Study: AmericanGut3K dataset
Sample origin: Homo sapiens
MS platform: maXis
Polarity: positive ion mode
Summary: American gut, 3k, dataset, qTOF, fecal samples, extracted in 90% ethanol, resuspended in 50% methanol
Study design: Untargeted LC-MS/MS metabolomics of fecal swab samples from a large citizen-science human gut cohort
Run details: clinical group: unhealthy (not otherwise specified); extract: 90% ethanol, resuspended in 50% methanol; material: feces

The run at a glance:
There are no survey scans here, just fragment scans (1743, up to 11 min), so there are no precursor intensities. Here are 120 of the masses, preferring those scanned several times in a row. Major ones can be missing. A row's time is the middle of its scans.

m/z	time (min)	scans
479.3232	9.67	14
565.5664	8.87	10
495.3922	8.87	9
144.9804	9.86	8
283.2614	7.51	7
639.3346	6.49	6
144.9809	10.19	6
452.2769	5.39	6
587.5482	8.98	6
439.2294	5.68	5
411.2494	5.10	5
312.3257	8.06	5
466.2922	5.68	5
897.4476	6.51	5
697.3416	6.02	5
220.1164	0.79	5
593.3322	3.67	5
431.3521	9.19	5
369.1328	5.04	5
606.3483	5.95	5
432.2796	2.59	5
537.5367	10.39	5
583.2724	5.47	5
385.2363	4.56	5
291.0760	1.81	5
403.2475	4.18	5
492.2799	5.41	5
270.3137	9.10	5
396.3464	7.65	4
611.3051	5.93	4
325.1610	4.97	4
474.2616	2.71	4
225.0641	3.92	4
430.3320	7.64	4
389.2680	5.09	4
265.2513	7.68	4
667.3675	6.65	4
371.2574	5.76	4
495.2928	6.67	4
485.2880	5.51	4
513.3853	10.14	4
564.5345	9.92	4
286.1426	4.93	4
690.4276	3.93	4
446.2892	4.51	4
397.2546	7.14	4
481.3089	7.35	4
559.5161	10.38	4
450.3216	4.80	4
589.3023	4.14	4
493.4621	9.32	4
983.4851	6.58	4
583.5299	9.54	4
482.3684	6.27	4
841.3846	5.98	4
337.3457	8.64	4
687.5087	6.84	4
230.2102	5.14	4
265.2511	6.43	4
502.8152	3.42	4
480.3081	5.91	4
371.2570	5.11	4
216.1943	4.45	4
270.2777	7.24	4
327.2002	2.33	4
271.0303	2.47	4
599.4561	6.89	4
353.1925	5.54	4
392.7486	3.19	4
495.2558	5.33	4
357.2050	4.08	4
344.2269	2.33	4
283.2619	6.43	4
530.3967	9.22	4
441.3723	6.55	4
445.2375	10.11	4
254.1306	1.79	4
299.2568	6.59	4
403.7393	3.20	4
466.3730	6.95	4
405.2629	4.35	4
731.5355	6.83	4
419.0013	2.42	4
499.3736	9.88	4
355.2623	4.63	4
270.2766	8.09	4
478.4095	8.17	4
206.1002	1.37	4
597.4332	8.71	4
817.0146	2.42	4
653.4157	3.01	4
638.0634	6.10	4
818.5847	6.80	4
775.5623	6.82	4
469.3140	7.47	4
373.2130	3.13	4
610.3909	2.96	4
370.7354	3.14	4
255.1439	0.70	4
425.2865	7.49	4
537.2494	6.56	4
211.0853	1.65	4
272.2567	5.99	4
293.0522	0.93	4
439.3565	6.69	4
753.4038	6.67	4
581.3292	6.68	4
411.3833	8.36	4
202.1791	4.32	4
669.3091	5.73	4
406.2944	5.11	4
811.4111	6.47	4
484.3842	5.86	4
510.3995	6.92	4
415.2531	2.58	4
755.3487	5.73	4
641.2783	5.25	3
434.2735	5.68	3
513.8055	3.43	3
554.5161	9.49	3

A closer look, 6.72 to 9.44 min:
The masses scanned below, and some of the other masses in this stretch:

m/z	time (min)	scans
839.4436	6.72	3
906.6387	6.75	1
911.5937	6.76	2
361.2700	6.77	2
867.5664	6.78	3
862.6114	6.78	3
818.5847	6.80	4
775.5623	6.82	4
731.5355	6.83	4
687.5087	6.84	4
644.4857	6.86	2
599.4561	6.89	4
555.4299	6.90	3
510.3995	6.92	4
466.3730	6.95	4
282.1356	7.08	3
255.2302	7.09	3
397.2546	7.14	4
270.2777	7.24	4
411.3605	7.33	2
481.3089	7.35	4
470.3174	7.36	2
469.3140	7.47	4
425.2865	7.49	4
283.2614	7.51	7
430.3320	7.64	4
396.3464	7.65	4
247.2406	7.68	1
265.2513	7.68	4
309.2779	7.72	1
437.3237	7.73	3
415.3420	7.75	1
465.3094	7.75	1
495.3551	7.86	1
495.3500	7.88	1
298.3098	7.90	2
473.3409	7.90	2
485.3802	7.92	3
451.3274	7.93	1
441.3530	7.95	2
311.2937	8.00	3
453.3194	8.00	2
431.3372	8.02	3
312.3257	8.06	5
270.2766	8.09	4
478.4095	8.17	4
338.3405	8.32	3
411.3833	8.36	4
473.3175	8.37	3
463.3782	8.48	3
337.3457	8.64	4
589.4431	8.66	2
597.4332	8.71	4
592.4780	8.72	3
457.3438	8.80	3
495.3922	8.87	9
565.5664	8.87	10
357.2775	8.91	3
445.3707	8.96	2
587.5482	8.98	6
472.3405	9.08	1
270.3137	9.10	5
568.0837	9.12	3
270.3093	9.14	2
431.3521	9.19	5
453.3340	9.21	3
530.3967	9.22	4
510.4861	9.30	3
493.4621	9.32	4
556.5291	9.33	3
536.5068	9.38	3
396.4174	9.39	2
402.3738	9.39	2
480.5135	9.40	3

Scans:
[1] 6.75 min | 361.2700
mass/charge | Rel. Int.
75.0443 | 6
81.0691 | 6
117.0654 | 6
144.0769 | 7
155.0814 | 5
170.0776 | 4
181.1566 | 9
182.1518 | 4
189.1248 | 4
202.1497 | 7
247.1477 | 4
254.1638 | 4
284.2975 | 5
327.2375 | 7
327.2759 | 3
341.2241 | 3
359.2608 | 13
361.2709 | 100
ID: Tentative composition C21H38NaO3+. This ion alone may not settle the call.

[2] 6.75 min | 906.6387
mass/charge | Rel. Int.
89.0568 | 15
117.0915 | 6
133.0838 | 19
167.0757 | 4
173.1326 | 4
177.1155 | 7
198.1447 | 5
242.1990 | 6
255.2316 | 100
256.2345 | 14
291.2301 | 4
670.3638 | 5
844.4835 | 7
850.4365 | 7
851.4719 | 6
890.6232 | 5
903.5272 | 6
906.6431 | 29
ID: Likely CCCCCCCCCCCCCC(=O)OCCOCCOCCOCCOCCOCCOCCOCCOCCOCCOCCOCCOCCOCCOCCO or a close isomer (C44H88O17, [M+NH4]+). Confidence 0.72. Likely class: Fatty Acyls. A better scan would help confirm this.
Annotated peaks: 906.6431 = C44H92NO17+ (precursor); 291.2301 = C19H31O2+; 255.2316 = C16H31O2+; 173.1326 = C13H17+; 117.0915 = C6H13O2+

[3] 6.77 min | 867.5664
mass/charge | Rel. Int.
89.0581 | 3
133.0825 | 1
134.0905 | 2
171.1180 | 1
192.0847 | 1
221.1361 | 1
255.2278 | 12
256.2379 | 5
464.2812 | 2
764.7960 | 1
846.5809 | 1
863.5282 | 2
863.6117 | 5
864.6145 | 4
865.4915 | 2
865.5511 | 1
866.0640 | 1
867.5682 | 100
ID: Tentative composition C42H84NaO16+. This ion alone may not settle the call.

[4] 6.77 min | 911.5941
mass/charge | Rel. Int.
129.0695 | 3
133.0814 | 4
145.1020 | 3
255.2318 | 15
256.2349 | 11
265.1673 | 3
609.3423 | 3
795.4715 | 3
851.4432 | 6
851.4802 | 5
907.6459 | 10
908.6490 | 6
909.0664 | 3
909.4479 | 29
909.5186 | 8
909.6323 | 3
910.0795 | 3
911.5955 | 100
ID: Comes out with scan 2, and together they fit one molecule, C44H88O17, as [M+NH4]+ there and [M+Na]+ here. From this scan alone: Tentative composition C62H80NaO4+. This ion alone may not settle the call.

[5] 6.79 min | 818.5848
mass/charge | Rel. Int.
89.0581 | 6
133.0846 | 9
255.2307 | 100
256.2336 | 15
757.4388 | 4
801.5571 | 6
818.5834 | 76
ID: Tentatively CCCCCCCCCCCCCC(=O)OCCOCCOCCOCCOCCOCCOCCOCCOCCOCCOCCOCCOCCO or a related isomer (C40H80O15, [M+NH4]+). A better scan would help confirm this. Confidence 0.64.
Annotated peaks: 818.5834 = C40H84NO15+ (precursor); 801.5571 = C40H81O15+; 255.2307 = C16H31O2+; 133.0846 = C6H13O3+

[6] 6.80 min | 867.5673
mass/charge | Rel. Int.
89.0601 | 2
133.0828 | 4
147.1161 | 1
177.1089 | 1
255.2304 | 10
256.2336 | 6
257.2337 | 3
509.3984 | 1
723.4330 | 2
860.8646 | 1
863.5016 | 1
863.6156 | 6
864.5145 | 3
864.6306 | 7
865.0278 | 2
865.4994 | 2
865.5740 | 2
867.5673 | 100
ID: Tentative composition C42H84NaO16+. This ion alone may not settle the call.

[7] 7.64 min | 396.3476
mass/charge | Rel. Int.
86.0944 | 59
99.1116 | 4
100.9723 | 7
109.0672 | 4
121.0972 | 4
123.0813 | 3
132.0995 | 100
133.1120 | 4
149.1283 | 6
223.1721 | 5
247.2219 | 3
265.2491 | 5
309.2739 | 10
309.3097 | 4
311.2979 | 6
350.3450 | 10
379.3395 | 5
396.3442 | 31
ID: The ion is C24H46NO3+. A better scan would help confirm this. Much of the strong signal is not assigned to this ion.

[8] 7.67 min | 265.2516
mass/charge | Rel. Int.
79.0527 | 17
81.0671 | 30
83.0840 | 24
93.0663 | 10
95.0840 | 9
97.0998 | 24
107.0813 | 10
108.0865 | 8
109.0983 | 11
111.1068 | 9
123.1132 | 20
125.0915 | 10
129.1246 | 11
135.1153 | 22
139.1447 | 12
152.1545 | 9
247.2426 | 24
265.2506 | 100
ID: The ion is C18H33O+. A better scan would help confirm this. Much of the strong signal is not assigned to this ion.

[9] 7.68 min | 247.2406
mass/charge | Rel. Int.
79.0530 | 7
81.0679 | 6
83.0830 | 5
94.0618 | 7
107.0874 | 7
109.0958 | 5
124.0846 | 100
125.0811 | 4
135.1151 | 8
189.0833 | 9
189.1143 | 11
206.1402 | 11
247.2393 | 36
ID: Tentative composition C18H31+. A better scan would help confirm this. Much of the strong signal is not assigned to this ion.

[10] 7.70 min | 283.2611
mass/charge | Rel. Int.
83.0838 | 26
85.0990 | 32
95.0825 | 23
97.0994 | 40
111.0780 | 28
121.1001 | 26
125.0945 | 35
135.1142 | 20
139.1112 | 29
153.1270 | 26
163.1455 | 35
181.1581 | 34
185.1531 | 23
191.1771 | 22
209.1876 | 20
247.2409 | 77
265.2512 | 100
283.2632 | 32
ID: The ion is C18H35O2+. A better scan would help confirm this.

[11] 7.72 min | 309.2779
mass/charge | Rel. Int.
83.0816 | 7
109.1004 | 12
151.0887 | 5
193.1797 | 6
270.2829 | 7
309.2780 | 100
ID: Tentative composition C20H37O2+.

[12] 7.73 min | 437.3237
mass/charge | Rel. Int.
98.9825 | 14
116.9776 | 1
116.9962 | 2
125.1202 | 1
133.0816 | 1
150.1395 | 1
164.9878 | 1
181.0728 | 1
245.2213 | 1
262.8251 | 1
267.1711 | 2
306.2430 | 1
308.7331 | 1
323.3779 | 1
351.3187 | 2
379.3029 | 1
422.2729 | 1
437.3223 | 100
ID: Tentative composition C24H46NaO5+. This ion alone may not settle the call.

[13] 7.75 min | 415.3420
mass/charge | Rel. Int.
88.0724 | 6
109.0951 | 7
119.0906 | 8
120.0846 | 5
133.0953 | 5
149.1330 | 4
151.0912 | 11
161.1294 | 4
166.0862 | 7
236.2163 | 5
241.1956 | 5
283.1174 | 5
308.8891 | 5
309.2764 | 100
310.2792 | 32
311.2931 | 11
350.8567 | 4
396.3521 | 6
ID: Tentatively 2-[2-(2-hydroxyethoxy)ethoxy]ethyl (Z)-octadec-9-enoate, CCCCCCCCC=CCCCCCCCC(=O)OCCOCCOCCO or a related isomer (C24H46O5, [M+H]+). Confidence 0.56. Likely class: Fatty Acyls.
Annotated peaks: 311.2931 = C20H39O2+; 309.2764 = C20H37O2+; 149.1330 = C11H17+

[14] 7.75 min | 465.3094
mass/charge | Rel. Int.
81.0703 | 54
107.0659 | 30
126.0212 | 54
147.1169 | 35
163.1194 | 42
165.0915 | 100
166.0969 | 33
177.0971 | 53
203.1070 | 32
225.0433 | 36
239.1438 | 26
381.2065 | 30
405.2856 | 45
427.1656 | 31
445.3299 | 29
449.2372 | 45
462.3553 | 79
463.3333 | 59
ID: Losses from the precursor: C2H4O2 to 405.2856. Low-mass fragments fit 165.0915 C10H13O2+, 147.1169 C11H15+, 81.0703 C6H9+.

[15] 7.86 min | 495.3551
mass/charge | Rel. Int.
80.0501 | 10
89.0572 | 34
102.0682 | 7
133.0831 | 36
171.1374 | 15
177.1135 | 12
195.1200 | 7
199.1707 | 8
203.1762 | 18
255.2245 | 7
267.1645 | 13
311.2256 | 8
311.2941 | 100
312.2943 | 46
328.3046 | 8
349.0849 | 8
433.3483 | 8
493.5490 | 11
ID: Tentative composition C24H52N2O6P+. A better scan would help confirm this. Confidence 0.71.
Annotated peaks: 311.2941 = C20H39O2+; 203.1762 = C10H23N2O2+; 171.1374 = C10H19O2+; 80.0501 = C5H6N+

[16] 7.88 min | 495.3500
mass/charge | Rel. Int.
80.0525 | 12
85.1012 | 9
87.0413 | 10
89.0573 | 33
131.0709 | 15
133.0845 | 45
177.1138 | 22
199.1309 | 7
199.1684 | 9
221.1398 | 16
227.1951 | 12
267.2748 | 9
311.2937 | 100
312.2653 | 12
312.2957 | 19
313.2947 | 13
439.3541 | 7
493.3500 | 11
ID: Tentative composition C32H47O4+. A better scan would help confirm this.

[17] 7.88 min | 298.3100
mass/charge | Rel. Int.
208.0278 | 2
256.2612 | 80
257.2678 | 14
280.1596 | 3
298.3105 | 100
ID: The ion is C19H40NO+. A better scan would help confirm this.

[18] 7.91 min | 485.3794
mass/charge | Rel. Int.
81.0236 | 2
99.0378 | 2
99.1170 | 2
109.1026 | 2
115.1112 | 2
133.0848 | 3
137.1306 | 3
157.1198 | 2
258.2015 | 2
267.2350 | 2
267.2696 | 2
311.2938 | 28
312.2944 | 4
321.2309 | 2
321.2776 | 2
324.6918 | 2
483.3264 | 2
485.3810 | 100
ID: C26H54NaO6+; most likely C26H54O6 as [M+Na]+. No structure assigned. This ion alone may not settle the call. Confidence 0.77.
Annotated peaks: 485.3810 = C26H54NaO6+ (precursor); 321.2776 = C19H38NaO2+; 311.2938 = C20H39O2+; 115.1112 = C7H15O+; 99.1170 = C7H15+

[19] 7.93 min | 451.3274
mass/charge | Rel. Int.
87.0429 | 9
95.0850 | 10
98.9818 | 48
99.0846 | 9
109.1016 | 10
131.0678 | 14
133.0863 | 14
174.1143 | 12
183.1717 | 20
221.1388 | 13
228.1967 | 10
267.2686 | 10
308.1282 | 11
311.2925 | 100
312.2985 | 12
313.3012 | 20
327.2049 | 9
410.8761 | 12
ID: Low-mass fragments fit 133.0863 C6H13O3+, 109.1016 C8H13+, 95.0850 C7H11+, 87.0429 C4H7O2+.

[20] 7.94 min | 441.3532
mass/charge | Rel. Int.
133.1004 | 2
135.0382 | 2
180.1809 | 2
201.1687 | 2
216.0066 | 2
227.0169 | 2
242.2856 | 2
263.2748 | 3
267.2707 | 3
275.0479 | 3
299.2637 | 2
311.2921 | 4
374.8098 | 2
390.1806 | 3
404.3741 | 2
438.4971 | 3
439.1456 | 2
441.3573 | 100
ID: Tentative composition C24H50NaO5+. This ion alone may not settle the call.

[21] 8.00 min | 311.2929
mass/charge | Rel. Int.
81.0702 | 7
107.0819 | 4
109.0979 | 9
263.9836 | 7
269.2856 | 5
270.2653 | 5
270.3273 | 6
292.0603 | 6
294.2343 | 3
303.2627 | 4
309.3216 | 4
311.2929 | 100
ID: Tentative composition C20H39O2+. A better scan would help confirm this.

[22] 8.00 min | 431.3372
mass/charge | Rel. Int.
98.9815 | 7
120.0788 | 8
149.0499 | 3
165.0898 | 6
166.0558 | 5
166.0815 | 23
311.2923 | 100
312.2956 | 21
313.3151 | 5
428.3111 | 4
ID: Tentatively 2-[2-(2-octadecanoyloxyethoxy)ethoxy]acetic acid, CCCCCCCCCCCCCCCCCC(=O)OCCOCCOCC(=O)O or a related isomer (C24H46O6, [M+H]+). Confidence 0.61.
Annotated peaks: 311.2923 = C20H39O2+; 165.0898 = C10H13O2+

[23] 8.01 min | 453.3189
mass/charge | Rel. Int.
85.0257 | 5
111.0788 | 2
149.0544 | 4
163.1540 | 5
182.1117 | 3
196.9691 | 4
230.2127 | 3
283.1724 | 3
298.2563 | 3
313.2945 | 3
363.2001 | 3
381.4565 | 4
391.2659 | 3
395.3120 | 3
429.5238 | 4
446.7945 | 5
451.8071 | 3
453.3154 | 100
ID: Comes out with scan 22, and the two masses fit one molecule, C24H46O6, as [M+H]+ there and [M+Na]+ here. So this ion is probably C24H46NaO6+.

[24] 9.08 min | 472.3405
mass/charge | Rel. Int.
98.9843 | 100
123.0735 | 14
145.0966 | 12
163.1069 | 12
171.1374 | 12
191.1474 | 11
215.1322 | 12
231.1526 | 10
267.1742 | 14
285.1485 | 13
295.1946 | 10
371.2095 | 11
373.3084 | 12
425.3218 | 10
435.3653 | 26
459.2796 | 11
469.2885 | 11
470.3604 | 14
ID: Low-mass fragments fit 163.1069 C6H15N2O3+, 145.0966 C6H13N2O2+.

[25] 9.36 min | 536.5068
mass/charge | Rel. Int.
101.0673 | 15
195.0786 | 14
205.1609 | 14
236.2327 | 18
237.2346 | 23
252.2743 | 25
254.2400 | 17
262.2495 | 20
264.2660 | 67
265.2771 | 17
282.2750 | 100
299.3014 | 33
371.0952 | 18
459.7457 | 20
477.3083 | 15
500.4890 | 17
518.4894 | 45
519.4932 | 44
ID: Tentative composition C34H66NO3+. Much of the strong signal is not assigned to this ion.

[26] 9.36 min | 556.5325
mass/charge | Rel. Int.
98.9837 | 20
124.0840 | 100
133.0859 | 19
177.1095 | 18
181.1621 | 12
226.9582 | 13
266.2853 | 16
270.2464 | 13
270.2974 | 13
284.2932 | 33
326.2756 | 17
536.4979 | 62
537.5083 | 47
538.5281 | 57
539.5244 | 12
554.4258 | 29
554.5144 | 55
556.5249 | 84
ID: The ion is C34H70NO4+. A better scan would help confirm this.

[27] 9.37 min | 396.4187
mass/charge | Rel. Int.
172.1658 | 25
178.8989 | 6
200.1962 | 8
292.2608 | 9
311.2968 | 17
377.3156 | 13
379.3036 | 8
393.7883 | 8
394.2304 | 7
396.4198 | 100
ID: Tentative composition C26H54NO+. A better scan would help confirm this.

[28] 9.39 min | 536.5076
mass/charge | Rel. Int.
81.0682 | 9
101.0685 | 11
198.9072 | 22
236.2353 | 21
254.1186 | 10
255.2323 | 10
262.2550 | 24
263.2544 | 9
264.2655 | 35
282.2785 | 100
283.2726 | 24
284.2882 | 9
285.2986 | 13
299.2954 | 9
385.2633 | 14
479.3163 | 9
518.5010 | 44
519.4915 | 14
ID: The ion is C34H66NO3+. A better scan would help confirm this.

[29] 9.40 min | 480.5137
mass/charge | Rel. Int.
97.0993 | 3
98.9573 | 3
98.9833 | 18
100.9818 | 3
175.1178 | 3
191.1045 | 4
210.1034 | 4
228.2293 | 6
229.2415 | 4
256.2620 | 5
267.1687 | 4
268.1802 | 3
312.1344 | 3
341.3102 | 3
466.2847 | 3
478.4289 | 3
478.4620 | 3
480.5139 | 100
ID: Tentative composition C32H66NO+.

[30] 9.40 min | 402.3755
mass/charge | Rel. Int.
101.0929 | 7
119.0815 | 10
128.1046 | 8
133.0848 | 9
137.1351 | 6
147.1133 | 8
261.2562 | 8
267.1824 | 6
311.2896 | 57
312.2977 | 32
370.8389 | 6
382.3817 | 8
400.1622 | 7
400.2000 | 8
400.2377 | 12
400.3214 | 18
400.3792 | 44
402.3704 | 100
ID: Tentative composition C27H48NO+. A better scan would help confirm this. Much of the strong signal is not assigned to this ion.

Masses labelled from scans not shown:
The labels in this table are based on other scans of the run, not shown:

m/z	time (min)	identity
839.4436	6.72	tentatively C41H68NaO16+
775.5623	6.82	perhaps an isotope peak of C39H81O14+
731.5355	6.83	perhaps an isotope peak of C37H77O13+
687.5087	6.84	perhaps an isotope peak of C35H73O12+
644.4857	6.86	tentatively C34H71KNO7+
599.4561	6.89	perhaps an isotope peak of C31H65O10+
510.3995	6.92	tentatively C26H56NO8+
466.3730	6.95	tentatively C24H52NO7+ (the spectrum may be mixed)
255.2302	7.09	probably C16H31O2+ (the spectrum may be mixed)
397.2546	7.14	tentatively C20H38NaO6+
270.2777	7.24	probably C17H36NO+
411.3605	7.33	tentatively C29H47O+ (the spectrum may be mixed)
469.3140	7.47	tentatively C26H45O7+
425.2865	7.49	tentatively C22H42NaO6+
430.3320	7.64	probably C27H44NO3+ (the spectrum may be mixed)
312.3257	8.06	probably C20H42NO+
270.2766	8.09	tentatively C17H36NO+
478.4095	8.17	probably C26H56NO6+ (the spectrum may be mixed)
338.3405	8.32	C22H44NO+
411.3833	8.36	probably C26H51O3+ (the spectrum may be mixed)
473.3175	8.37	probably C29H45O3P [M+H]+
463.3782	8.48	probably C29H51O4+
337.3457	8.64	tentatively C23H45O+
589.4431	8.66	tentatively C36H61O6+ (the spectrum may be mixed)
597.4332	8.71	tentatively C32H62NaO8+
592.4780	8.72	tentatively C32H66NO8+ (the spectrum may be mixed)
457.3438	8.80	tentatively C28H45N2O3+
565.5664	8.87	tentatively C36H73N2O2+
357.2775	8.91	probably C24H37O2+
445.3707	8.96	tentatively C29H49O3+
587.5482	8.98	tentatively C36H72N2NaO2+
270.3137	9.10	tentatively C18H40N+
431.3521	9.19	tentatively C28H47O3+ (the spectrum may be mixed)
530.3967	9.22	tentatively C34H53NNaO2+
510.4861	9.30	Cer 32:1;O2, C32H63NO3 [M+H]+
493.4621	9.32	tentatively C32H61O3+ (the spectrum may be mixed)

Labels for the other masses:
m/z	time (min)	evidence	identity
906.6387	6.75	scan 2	likely CCCCCCCCCCCCCC(=O)OCCOCCOCCOCCOCCOCCOCCOCCOCCOCCOCCOCCOCCOCCOCCO or an isomer, C44H88O17 [M+NH4]+, usually a lab contaminant
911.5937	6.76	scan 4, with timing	tentatively C62H80NaO4+, though it may just be [M+Na]+ of the molecule that gives 906.6387 (C44H88O17), usually a lab contaminant
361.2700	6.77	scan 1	tentatively C21H38NaO3+
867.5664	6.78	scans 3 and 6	tentatively C42H84NaO16+
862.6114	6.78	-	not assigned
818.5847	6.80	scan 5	tentatively CCCCCCCCCCCCCC(=O)OCCOCCOCCOCCOCCOCCOCCOCCOCCOCCOCCOCCOCCO or an isomer, C40H80O15 [M+NH4]+, usually a lab contaminant
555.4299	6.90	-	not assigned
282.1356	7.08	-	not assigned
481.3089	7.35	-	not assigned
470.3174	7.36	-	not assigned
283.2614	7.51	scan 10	probably C18H35O2+
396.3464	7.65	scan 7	probably C24H46NO3+ (the spectrum may be mixed)
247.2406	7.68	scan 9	tentatively C18H31+ (the spectrum may be mixed)
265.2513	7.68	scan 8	probably C18H33O+ (the spectrum may be mixed)
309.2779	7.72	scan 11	tentatively C20H37O2+
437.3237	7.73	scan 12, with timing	probably [M+Na]+ of the molecule that gives 415.3420 (C24H46O5), usually a lab contaminant
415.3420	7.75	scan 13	tentatively 2-[2-(2-hydroxyethoxy)ethoxy]ethyl (Z)-octadec-9-enoate or an isomer, C24H46O5 [M+H]+, usually a lab contaminant
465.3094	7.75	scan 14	not assigned
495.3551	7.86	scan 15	tentatively C24H52N2O6P+
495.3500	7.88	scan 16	tentatively C32H47O4+
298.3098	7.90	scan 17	probably C19H40NO+
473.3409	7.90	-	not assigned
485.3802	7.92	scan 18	probably C26H54O6 [M+Na]+
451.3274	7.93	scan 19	not assigned
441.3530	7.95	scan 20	tentatively C24H50NaO5+
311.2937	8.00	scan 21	tentatively C20H39O2+
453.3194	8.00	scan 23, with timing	probably [M+Na]+ of the molecule that gives 431.3372 (C24H46O6), usually a lab contaminant
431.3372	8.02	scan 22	tentatively 2-[2-(2-octadecanoyloxyethoxy)ethoxy]acetic acid or an isomer, C24H46O6 [M+H]+, usually a lab contaminant
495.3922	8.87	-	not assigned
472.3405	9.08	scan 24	not assigned
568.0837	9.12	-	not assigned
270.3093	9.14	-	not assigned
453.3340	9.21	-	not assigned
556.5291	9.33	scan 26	probably C34H70NO4+
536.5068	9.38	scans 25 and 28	tentatively C34H66NO3+ (the spectrum may be mixed)
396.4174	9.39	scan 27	tentatively C26H54NO+
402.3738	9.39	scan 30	tentatively C27H48NO+ (the spectrum may be mixed)
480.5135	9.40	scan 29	tentatively C32H66NO+

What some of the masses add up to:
- At 7.75 min, 2 masses probably come from one molecule, tentatively 2-[2-(2-hydroxyethoxy)ethoxy]ethyl (Z)-octadec-9-enoate or an isomer (C24H46O5), usually a lab contaminant: 415.3420 [M+H]+ and 437.3237 [M+Na]+.
- At 8.02 min, 2 masses probably come from one molecule, tentatively 2-[2-(2-octadecanoyloxyethoxy)ethoxy]acetic acid or an isomer (C24H46O6), usually a lab contaminant: 431.3372 [M+H]+ and 453.3194 [M+Na]+.